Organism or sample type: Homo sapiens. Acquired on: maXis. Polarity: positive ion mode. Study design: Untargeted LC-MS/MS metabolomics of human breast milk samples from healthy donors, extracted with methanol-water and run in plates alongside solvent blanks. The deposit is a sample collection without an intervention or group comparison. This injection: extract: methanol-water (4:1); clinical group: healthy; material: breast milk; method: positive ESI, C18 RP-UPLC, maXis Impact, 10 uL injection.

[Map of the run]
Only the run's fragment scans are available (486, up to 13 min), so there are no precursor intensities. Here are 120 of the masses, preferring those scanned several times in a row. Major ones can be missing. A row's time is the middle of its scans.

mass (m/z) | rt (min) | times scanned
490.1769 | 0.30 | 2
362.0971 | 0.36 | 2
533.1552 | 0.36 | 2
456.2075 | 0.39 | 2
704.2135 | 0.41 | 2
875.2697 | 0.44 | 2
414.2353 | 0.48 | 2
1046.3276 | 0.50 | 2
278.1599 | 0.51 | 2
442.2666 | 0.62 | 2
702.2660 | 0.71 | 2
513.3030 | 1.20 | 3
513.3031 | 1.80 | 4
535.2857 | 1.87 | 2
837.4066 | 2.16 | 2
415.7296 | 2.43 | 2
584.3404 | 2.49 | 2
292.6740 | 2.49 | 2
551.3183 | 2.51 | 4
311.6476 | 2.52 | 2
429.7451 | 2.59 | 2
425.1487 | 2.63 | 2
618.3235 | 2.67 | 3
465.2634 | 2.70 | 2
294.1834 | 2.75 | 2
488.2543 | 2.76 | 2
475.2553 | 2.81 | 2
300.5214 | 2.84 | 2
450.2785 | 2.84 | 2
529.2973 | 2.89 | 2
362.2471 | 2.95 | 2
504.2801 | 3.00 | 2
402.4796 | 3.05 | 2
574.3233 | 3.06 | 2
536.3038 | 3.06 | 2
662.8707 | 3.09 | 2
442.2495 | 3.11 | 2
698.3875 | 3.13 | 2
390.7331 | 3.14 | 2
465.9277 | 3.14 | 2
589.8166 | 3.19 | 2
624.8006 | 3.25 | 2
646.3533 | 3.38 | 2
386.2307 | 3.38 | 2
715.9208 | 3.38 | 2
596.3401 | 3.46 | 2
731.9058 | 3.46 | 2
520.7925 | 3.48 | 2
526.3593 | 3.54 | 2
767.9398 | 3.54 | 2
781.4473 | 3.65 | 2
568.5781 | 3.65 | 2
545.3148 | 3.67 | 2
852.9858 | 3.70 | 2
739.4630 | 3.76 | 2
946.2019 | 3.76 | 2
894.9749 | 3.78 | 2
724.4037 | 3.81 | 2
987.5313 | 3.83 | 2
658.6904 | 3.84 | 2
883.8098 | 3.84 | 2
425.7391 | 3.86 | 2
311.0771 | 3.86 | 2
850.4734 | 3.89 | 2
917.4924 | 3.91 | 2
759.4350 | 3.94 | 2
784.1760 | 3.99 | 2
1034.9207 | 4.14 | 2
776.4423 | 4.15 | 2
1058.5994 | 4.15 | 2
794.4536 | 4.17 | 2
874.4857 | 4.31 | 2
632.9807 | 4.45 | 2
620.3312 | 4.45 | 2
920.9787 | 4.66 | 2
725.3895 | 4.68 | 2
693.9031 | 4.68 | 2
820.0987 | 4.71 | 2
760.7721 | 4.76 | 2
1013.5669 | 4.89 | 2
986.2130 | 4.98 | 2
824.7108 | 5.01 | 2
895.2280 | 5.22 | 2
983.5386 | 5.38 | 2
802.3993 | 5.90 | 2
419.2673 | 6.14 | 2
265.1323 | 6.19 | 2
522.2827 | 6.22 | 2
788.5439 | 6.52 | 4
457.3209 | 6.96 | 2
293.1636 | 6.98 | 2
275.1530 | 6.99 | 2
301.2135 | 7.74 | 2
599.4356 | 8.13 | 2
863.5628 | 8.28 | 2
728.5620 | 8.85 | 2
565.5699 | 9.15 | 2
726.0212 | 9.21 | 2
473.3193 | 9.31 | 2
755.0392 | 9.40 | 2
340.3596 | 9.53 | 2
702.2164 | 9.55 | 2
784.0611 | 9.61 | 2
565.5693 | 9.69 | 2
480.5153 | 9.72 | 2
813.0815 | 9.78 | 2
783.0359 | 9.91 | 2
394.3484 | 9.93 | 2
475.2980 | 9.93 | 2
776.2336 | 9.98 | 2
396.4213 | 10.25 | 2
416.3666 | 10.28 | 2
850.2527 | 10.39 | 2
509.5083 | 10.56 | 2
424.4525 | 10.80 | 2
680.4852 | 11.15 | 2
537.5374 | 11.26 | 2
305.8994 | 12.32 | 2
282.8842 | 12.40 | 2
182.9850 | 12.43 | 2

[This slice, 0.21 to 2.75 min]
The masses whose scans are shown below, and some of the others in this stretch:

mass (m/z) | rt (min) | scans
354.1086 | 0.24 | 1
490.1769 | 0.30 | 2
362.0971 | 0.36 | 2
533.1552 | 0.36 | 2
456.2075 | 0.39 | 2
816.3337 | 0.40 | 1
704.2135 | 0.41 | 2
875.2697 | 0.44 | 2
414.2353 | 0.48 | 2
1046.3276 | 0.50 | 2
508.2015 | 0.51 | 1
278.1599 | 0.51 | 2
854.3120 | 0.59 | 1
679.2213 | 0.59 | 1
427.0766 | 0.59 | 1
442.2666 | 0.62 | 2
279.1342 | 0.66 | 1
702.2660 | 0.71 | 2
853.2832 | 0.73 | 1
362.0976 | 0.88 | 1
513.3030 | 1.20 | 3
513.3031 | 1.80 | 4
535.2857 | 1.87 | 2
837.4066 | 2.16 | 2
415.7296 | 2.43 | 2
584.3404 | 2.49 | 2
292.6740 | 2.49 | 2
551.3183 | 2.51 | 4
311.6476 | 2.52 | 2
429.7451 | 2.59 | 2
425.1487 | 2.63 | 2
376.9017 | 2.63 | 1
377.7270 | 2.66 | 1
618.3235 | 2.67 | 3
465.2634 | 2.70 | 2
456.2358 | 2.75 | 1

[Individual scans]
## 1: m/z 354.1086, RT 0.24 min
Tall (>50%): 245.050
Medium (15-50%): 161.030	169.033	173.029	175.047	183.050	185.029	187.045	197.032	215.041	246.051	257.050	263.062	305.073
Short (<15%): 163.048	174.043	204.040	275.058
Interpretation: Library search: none. Tentative formulas, best first: C16H18F2N3O2S+, score 0.86. If right, neutral C16H17F2N3O2S, [M+H]+. Under C16H18F2N3O2S+: assigned product ions: 263.062 C13H9F2N2O2+, 215.041 C12H5F2N2+, 204.040 C7H8F2N3S+.

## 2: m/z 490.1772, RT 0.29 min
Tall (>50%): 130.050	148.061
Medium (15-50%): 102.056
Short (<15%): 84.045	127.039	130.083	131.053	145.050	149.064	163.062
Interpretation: Probably not a sample metabolite as such: magnesium adduct ion, MgC17H30N4O11+.

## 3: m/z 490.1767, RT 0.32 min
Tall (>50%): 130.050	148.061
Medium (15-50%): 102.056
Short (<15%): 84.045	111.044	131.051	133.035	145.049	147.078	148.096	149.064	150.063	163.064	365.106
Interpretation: Probably not a sample metabolite as such: magnesium adduct ion, MgC17H30N4O11+.

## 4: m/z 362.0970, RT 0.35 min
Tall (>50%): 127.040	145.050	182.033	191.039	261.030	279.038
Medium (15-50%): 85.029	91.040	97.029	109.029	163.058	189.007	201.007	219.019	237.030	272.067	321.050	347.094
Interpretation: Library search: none. Formula: undetermined. Neutral losses: C6H12O6 to 182.033. By mass alone: 109.029 C6H5O2+, 85.029 C4H5O2+.

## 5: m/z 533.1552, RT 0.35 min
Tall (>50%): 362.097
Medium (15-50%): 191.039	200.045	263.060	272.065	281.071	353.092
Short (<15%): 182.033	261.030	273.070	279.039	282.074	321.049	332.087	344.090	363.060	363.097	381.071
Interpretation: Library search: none. Tentative formulas, best first: C20H29N4O11S+, score 0.17. Neutral losses: C6H12O6 to 353.092.

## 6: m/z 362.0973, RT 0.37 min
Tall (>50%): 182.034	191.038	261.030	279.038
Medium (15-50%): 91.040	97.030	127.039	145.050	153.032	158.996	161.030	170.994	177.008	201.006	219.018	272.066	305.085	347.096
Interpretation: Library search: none. Formula: undetermined. Neutral losses: C6H12O6 to 182.034. By mass alone: 127.039 C6H7O3+, 91.040 C3H7O3+.

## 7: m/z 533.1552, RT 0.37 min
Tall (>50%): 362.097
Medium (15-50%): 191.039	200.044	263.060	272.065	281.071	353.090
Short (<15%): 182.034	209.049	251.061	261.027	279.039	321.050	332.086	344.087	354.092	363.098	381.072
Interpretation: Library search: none. Tentative formulas, best first: C19H35O13P2+, score 0.09. Neutral losses: C6H12O6 to 353.090.

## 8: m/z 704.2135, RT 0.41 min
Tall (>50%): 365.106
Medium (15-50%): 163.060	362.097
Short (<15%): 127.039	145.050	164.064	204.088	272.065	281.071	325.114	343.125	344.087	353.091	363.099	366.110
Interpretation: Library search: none. Tentative formulas, best first: C28H38N3O18+, score 0.10.

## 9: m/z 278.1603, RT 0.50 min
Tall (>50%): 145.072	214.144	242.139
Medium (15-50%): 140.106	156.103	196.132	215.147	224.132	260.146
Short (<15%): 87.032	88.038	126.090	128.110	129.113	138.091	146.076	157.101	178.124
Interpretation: Ion formula probably C12H24NO6+. This scan alone may not settle the call.
Ranked candidates for C12H23NO6 [M+H]+: beta-anthropyranose, COC1C(O)OC(C)C(NC(=O)CC(C)(C)O)C1O, p=8% | O=C(O)CCCCCN1CC(O)C(O)C(O)C1CO, p=4% | none of these, p=88%
Peak formulas, by exact mass: 138.091: C8H12NO+ | 140.106: C8H14NO+ | 178.124: C11H16NO+ | 196.132: C11H18NO2+ | 214.144: C11H20NO3+ (loss of CH2O2 + H2O) | 242.139: C12H20NO4+ (loss of 2 H2O)

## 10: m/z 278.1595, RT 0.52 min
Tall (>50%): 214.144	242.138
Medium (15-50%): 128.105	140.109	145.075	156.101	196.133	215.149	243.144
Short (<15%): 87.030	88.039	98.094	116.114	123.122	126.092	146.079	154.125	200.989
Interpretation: Composition C12H24NO6+; not identified further. This scan alone may not settle the call.
Ranked candidates for C12H23NO6 [M+H]+: beta-anthropyranose, COC1C(O)OC(C)C(NC(=O)CC(C)(C)O)C1O, p=8% | O=C(O)CCCCCN1CC(O)C(O)C(O)C1CO, p=4% | none of these, p=88%
Peak formulas, by exact mass: 88.039: C3H6NO2+ | 126.092: C7H12NO+ | 196.133: C11H18NO2+ | 214.144: C11H20NO3+ (loss of CH2O2 + H2O) | 242.138: C12H20NO4+ (loss of 2 H2O)

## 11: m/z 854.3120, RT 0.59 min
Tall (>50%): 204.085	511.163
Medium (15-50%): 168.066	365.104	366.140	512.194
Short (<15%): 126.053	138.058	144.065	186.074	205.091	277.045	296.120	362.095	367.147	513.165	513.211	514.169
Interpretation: Composition C32H56NO25+; not identified further. This scan alone may not settle the call.

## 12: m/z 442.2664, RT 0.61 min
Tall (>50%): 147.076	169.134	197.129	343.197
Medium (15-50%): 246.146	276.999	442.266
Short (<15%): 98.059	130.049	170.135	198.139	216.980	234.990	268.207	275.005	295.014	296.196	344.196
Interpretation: C20H36N5O6+; most likely C20H35N5O6 as [M+H]+. No structure assigned. Likely class: Polypeptides.
Ranked candidates for C20H35N5O6 [M+H]+: CC(C)C(N)C(=O)N1CCCC1C(=O)NC(C(=O)NC(CCC(N)=O)C(=O)O)C(C)C (in silico), p=20% | none of these, p=80%
Peak formulas, by exact mass: 130.049: C5H8NO3+ | 147.076: C5H11N2O3+ | 169.134: C9H17N2O+ | 197.129: C10H17N2O2+ | 296.196: C15H26N3O3+ | 343.197: C15H27N4O5+ (loss of C5H9NO) | 344.196: C19H26N3O3+ | 442.266: C20H36N5O6+ precursor

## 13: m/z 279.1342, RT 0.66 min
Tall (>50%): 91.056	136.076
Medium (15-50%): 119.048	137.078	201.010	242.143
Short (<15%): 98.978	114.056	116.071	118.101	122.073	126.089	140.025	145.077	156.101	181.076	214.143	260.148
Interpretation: C14H19N2O4+; most likely C14H18N2O4 as [M+H]+. No structure assigned.

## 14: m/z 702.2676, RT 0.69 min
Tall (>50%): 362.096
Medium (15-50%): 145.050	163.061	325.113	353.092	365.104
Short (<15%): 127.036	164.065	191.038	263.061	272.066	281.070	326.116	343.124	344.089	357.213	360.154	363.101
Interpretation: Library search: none. Formula: undetermined.

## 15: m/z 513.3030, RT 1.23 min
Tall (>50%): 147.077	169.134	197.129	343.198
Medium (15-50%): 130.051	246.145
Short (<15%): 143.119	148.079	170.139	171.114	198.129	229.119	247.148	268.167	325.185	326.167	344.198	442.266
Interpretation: C23H41N6O7+; most likely C23H40N6O7 as [M+H]+. No structure assigned. Likely class: Polypeptides.
Ranked candidates for C23H40N6O7 [M+H]+: CC(N)C(=O)NC(C(=O)N1CCCC1C(=O)NC(C(=O)NC(CCC(N)=O)C(=O)O)C(C)C)C(C)C (in silico), p=22% | none of these, p=78%
Peak formulas, by exact mass: 130.051: C5H8NO3+ | 147.077: C5H11N2O3+ | 169.134: C9H17N2O+ | 171.114: C8H15N2O2+ | 197.129: C10H17N2O2+ | 198.129: C14H16N+ | 246.145: C10H20N3O4+ | 343.198: C15H27N4O5+

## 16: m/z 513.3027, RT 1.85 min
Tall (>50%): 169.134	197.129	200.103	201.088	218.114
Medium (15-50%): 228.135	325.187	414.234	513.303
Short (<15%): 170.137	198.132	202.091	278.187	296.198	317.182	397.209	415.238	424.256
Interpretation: C23H41N6O7+; most likely C23H40N6O7 as [M+H]+. No structure assigned. Likely class: Polypeptides.
Ranked candidates for C23H40N6O7 [M+H]+: CC(NC(=O)C(CCC(N)=O)NC(=O)C(NC(=O)C1CCCN1C(=O)C(N)C(C)C)C(C)C)C(=O)O (in silico), p=21% | none of these, p=79%
Peak formulas, by exact mass: 169.134: C9H17N2O+ | 197.129: C10H17N2O2+ | 200.103: C8H14N3O3+ | 218.114: C8H16N3O4+ | 228.135: C10H18N3O3+ | 278.187: C15H24N3O2+ | 296.198: C15H26N3O3+ | 317.182: C13H25N4O5+ | 325.187: C15H25N4O4+ | 397.209: C18H29N4O6+ | 414.234: C18H32N5O6+ (loss of C5H9NO) | 424.256: C20H34N5O5+ (loss of C3H7NO2) | 513.303: C23H41N6O7+ precursor

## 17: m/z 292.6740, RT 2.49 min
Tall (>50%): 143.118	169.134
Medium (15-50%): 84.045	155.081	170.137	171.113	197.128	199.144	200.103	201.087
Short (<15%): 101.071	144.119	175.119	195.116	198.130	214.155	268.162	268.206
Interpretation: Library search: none. Formula: undetermined. By mass alone: 84.045 C4H6NO+.

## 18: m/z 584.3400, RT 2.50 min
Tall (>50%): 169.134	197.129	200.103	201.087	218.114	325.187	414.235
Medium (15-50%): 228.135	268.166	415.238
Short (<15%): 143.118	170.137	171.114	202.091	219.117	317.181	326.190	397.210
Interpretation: C26H46N7O8+; most likely C26H45N7O8 as [M+H]+. No structure assigned.
Peak formulas, by exact mass: 143.118: C7H15N2O+ | 169.134: C9H17N2O+ | 171.114: C8H15N2O2+ | 197.129: C10H17N2O2+ | 200.103: C8H14N3O3+ | 228.135: C10H18N3O3+ | 268.166: C13H22N3O3+ | 317.181: C13H25N4O5+ | 414.235: C18H32N5O6+

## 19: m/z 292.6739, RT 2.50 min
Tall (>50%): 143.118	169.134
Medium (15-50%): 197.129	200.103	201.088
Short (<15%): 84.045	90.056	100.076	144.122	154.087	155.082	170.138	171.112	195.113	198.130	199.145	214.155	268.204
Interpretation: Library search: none. Formula: undetermined. By mass alone: 84.045 C4H6NO+.

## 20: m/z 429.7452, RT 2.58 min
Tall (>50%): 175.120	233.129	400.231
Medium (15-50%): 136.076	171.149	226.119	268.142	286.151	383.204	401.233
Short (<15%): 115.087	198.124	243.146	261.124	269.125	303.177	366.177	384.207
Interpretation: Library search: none. Formula: undetermined. By mass alone: 171.149 C9H19N2O+, 136.076 C8H10NO+, 115.087 C5H11N2O+.

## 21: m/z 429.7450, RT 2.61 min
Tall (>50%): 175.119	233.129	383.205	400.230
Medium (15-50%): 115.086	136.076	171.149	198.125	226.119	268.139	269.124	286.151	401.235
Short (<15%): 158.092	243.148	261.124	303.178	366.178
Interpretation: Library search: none. Formula: undetermined. By mass alone: 158.092 C6H12N3O2+, 136.076 C8H10NO+, 115.086 C5H11N2O+.

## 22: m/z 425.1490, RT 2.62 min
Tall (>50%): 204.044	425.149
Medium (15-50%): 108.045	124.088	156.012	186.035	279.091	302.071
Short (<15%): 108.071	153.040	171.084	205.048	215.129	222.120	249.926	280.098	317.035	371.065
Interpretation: Ion formula probably C18H25N4O6S+.
Ranked candidates for C18H24N4O6S [M+H]+: Cc1cc(C)nc(NS(=O)(=O)c2ccc(NC3OC(C)C(O)C(O)C3O)cc2)n1 (in silico), p=15% | none of these, p=85%
Peak formulas, by exact mass: 108.045: C6H6NO+ | 156.012: C6H6NO2S+ | 171.084: C9H15OS+ | 186.035: C8H10O3S+• | 215.129: C12H15N4+ | 279.091: C12H15N4O2S+ | 280.098: C17H14NO3+ | 302.071: C15H14N2O3S+• | 425.149: C18H25N4O6S+ precursor

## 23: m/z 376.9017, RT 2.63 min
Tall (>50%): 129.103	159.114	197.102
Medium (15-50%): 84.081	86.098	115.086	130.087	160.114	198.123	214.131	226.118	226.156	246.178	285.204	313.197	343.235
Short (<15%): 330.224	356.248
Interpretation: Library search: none. Formula: undetermined. By mass alone: 129.103 C6H13N2O+, 115.086 C5H11N2O+, 84.081 C5H10N+.

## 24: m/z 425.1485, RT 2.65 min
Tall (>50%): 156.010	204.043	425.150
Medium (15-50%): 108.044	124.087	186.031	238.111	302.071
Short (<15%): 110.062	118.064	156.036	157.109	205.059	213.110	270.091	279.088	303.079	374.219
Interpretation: Ion formula probably C18H25N4O6S+. This scan alone may not settle the call.
Ranked candidates for C18H24N4O6S [M+H]+: Cc1cc(C)nc(NS(=O)(=O)c2ccc(NC3OC(C)C(O)C(O)C3O)cc2)n1 (in silico), p=10% | none of these, p=90%
Peak formulas, by exact mass: 108.044: C6H6NO+ | 118.064: C8H8N+ | 124.087: C6H10N3+ | 157.109: C6H13N4O+ | 238.111: C9H20NO4S+ | 270.091: C11H16N3O3S+ | 279.088: C15H11N4O2+ | 302.071: C12H16NO6S+ | 303.079: C15H15N2O3S+ | 425.150: C18H25N4O6S+ precursor

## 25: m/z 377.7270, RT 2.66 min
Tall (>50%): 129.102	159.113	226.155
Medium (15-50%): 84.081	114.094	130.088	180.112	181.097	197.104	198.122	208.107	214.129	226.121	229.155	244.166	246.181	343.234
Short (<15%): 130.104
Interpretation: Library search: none. Formula: undetermined. By mass alone: 84.081 C5H10N+.

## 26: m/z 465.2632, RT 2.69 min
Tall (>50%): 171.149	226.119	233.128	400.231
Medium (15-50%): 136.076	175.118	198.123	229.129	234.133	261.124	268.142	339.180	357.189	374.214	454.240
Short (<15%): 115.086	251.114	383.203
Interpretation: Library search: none. Formula: undetermined. By mass alone: 171.149 C9H19N2O+, 136.076 C8H10NO+, 115.086 C5H11N2O+.

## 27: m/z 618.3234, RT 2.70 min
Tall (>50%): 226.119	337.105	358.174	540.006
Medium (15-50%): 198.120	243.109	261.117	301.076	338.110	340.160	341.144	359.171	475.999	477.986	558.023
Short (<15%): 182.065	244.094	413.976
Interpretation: C29H44N7O8+; most likely C29H43N7O8 as [M+H]+. No structure assigned. Likely class: Polypeptides.
Peak formulas, by exact mass: 182.065: C5H12NO6+ | 261.117: C7H15N7O4+• | 340.160: C14H22N5O5+

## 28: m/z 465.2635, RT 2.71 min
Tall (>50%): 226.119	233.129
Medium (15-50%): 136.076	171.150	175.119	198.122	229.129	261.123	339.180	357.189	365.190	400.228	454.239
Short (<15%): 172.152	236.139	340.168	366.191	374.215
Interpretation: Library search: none. Formula: undetermined. By mass alone: 171.150 C9H19N2O+.

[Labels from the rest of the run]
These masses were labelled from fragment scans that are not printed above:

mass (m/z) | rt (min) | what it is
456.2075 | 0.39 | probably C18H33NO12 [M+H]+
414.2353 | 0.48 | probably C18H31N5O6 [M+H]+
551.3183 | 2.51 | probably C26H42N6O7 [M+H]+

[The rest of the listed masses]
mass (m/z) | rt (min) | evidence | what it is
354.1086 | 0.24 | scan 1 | unassigned
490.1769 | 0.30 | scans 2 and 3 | probably a magnesium adduct ion
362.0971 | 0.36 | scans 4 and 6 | unassigned
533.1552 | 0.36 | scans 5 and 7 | unassigned
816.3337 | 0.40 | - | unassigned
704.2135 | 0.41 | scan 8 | unassigned
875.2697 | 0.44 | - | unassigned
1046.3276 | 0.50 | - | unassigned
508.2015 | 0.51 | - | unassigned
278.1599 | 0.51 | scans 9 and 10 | tentatively C12H24NO6+
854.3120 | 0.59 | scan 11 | probably C32H56NO25+
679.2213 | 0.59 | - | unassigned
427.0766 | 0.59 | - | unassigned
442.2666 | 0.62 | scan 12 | probably C20H35N5O6 [M+H]+
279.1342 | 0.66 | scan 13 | probably C14H18N2O4 [M+H]+
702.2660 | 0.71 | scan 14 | unassigned
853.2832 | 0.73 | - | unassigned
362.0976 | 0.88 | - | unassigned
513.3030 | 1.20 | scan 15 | probably C23H40N6O7 [M+H]+
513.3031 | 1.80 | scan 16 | probably C23H40N6O7 [M+H]+
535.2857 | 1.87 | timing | probably [M+Na]+ of the molecule that gives 513.3031 (C23H40N6O7)
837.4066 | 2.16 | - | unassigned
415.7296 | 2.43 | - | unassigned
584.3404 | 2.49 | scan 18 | probably C26H45N7O8 [M+H]+
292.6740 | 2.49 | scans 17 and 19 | unassigned
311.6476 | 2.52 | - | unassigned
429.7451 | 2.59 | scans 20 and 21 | unassigned
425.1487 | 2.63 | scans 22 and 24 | tentatively C18H25N4O6S+
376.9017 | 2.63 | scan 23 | unassigned
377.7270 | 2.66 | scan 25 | unassigned
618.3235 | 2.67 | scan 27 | probably C29H43N7O8 [M+H]+
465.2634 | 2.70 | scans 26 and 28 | unassigned
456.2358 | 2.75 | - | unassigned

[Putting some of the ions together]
- At 1.80 min, 2 masses probably come from one molecule, C23H40N6O7: 513.3031 [M+H]+ and 535.2857 [M+Na]+.